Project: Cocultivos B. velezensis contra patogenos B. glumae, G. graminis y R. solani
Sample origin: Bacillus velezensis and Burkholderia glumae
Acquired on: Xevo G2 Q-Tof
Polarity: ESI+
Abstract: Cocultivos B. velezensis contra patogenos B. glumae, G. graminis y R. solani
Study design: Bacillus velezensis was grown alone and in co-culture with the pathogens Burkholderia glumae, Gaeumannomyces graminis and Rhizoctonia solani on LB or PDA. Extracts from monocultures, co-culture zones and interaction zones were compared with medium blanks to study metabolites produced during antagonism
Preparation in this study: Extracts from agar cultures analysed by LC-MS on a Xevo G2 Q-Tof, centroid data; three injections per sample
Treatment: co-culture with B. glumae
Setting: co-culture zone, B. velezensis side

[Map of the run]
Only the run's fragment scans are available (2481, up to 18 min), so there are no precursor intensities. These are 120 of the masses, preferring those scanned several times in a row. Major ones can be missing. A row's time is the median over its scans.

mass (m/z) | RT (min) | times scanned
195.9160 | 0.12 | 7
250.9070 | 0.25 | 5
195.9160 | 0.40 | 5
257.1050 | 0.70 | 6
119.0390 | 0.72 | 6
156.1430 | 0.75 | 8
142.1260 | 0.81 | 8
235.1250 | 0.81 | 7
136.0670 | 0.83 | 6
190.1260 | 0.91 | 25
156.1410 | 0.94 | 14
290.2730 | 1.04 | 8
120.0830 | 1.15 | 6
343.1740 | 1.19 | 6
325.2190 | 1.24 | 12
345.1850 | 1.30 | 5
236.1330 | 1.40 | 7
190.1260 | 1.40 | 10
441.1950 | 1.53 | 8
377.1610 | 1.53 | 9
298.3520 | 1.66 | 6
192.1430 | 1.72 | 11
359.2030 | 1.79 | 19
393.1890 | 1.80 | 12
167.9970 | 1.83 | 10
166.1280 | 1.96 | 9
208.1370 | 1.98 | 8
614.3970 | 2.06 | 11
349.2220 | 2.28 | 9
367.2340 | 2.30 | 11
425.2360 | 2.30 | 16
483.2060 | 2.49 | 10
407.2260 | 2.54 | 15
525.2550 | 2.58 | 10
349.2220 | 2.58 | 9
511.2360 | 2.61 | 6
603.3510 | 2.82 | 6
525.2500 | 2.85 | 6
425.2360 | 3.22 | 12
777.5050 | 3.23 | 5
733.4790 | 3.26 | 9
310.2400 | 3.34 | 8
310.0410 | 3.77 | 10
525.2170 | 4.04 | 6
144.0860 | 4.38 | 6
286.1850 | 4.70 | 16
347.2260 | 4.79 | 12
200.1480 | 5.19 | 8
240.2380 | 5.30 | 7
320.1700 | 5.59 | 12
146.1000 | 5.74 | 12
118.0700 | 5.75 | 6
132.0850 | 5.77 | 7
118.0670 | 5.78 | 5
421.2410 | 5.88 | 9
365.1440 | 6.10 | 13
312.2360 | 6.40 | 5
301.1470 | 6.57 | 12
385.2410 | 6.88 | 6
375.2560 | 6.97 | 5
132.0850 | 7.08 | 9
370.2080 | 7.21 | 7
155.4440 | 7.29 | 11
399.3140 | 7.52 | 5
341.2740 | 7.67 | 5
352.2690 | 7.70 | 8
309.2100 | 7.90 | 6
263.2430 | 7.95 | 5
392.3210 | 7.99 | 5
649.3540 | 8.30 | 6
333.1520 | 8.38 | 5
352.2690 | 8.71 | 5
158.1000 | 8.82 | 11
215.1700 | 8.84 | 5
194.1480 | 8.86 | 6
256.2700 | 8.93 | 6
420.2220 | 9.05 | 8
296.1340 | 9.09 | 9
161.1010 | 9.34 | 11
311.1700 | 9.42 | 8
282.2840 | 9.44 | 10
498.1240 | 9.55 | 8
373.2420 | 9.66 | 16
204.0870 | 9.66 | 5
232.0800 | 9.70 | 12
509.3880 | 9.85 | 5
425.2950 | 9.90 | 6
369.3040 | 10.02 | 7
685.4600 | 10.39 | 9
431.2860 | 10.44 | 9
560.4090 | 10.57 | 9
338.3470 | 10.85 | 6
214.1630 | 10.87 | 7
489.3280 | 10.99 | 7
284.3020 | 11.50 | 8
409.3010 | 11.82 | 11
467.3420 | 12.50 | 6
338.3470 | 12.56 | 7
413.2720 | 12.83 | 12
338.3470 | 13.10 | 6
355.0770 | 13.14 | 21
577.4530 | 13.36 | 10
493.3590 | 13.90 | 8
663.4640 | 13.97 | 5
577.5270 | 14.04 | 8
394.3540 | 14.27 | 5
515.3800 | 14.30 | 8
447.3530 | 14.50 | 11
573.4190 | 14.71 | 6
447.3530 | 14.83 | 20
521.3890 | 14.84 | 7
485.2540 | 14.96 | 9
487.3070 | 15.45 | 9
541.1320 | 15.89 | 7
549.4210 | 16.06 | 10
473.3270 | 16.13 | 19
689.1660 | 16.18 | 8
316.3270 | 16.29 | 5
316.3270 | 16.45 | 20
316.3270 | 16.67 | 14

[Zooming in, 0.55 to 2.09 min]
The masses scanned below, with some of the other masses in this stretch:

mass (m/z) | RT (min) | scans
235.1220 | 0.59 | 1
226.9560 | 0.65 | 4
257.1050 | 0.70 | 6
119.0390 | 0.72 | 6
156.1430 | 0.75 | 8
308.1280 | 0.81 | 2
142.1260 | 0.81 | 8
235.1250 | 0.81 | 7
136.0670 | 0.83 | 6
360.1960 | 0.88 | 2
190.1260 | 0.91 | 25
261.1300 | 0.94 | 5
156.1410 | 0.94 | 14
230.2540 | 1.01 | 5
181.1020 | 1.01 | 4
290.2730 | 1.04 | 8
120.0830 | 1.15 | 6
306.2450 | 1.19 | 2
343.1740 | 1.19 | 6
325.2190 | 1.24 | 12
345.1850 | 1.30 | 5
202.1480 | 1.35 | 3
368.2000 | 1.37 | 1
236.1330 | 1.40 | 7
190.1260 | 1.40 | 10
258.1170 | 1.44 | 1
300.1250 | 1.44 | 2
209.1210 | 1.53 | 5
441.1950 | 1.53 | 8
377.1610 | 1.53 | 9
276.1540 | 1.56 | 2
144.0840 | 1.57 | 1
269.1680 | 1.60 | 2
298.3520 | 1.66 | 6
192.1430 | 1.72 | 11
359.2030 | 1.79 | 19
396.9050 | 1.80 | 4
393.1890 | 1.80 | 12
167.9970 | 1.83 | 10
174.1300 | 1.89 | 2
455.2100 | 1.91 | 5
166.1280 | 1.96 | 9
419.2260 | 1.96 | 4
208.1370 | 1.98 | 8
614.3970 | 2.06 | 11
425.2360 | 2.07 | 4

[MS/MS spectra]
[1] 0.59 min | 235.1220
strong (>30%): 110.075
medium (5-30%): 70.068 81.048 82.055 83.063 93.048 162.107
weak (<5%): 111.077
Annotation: Ion formula C11H15N4O2+; adduct and structure open. A better scan would help confirm this. Some main peaks are unassigned, so the spectrum may be mixed.

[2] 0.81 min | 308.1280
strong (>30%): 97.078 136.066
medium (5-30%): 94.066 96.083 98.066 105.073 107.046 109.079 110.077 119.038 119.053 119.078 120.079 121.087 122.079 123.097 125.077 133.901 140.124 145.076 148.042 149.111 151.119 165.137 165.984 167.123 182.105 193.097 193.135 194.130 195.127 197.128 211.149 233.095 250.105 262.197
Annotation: Neutral losses: C2H5NO2 to 233.095. By mass alone: 145.076 C9H9N2+, 121.087 C5H13O3+, 94.066 C6H8N+.

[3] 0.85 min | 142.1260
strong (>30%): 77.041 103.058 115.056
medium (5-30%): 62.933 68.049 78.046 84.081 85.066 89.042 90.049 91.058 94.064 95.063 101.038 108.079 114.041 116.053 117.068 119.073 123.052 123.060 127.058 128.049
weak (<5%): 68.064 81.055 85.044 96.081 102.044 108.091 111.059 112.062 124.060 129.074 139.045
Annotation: Unknown.

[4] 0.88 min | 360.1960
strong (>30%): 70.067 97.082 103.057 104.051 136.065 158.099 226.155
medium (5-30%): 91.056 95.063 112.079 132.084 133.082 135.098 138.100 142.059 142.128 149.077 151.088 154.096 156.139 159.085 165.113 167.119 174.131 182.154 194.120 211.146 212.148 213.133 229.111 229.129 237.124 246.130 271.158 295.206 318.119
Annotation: By mass alone: 167.119 C9H15N2O+, 151.088 C8H11N2O+, 104.051 C7H6N+, 91.056 C7H7+.

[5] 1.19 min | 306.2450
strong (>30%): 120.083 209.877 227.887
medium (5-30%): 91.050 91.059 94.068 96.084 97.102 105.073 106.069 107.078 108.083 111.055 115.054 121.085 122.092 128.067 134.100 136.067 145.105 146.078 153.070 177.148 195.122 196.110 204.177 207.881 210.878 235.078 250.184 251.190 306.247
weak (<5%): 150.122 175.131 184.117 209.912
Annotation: By mass alone: 97.102 C7H13+.

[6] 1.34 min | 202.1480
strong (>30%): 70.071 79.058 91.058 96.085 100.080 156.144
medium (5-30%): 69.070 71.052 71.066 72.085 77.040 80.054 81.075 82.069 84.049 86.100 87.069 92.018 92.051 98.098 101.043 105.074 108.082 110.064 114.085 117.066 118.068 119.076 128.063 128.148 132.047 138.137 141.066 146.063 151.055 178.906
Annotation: Neutral losses: C2H2O3 to 128.148.

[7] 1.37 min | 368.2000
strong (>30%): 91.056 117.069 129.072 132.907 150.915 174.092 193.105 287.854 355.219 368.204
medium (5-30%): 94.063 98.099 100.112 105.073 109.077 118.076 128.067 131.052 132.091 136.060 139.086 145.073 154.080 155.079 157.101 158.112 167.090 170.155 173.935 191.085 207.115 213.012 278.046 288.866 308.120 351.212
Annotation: By mass alone: 170.155 C10H20NO+, 109.077 C6H9N2+.

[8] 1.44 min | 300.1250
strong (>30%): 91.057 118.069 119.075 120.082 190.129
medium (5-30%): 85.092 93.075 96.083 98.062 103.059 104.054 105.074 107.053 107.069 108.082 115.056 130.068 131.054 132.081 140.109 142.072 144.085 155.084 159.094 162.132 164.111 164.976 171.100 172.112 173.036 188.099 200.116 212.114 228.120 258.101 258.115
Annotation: Tentative composition C17H18NO4+. Some main peaks are unassigned, so the spectrum may be mixed.

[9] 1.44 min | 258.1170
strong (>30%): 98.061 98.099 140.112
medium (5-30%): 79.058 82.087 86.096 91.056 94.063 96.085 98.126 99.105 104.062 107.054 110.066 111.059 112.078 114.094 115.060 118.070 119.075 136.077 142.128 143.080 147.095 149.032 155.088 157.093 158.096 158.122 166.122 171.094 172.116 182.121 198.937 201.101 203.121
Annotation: By mass alone: 136.077 C8H10NO+, 98.061 C5H8NO+, 91.056 C7H7+. Often a marker: 91.056 (benzyl or tropylium); isomers are possible.

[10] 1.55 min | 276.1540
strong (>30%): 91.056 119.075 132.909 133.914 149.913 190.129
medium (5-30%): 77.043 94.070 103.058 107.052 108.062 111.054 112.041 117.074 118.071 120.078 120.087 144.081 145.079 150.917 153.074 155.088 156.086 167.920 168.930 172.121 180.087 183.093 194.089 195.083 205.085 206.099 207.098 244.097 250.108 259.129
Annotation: By mass alone: 172.121 C6H14N5O+.

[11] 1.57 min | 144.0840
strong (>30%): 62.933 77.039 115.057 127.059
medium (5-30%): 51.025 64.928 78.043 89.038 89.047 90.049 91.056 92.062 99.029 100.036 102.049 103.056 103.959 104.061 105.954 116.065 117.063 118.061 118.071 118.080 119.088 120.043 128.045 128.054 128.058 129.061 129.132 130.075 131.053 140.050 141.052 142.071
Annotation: By mass alone: 103.056 C8H7+, 91.056 C7H7+.

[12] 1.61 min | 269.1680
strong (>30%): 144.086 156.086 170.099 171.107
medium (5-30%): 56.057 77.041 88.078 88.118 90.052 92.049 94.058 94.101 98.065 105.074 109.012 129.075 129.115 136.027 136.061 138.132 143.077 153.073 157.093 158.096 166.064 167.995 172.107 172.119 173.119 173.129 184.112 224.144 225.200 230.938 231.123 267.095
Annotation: By mass alone: 92.049 C6H6N+.

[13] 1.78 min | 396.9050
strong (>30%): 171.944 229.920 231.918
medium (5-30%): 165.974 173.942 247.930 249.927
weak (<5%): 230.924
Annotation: Likely inorganic or metal-containing ion. Confidence 0.80.

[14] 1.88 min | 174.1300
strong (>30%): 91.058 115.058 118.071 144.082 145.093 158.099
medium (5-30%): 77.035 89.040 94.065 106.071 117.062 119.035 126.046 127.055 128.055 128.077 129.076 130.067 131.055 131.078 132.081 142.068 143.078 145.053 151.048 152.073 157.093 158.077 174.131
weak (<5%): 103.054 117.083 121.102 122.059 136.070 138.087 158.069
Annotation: C12H16N+; most likely C12H15N as [M+H]+. No structure assigned. Some main peaks are unassigned, so the spectrum may be mixed.

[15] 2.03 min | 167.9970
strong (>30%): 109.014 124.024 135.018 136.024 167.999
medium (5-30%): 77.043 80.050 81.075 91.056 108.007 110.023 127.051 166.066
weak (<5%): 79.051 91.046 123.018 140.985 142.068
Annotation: Unknown.

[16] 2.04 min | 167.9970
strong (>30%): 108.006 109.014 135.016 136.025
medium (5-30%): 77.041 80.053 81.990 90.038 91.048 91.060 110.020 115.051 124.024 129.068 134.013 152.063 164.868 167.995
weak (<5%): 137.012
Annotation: Ranked ion formulas (unconfirmed): C3H6NO5S+, score 0.27.

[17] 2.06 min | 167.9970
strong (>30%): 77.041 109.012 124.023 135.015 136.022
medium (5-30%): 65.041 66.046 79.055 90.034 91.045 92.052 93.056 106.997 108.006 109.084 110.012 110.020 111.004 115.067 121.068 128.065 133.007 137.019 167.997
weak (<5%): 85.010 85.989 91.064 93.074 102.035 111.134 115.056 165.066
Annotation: No confident match or formula.

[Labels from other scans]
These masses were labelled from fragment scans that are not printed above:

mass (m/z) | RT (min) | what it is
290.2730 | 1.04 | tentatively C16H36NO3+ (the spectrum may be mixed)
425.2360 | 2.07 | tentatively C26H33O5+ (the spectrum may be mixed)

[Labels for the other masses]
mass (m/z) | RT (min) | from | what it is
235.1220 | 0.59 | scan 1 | probably C11H15N4O2+ (the spectrum may be mixed)
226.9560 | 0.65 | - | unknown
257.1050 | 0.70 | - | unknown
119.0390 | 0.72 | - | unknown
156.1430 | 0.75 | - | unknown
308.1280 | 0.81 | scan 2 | unknown
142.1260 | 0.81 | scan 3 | unknown
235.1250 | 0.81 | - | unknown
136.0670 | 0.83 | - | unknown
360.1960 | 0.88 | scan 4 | unknown
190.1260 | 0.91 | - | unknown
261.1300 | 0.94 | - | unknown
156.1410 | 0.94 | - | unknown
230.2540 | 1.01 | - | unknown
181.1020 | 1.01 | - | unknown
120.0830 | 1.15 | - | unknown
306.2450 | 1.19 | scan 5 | unknown
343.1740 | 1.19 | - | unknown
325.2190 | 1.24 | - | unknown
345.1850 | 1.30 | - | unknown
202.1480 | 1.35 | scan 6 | unknown
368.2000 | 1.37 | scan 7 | unknown
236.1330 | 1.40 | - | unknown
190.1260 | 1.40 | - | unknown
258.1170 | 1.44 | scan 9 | unknown
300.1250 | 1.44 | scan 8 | tentatively C17H18NO4+ (the spectrum may be mixed)
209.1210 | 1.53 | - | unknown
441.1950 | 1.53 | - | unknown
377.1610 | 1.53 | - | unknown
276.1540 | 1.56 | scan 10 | unknown
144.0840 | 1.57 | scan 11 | unknown
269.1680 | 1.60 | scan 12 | unknown
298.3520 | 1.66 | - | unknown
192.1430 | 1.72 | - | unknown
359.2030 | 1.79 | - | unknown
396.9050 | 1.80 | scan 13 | probably an inorganic or metal-containing ion
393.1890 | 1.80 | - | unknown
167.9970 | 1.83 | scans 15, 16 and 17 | unknown
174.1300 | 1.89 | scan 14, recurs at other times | probably C12H15N [M+H]+ (the spectrum may be mixed) (perhaps background, or a peak's tail)
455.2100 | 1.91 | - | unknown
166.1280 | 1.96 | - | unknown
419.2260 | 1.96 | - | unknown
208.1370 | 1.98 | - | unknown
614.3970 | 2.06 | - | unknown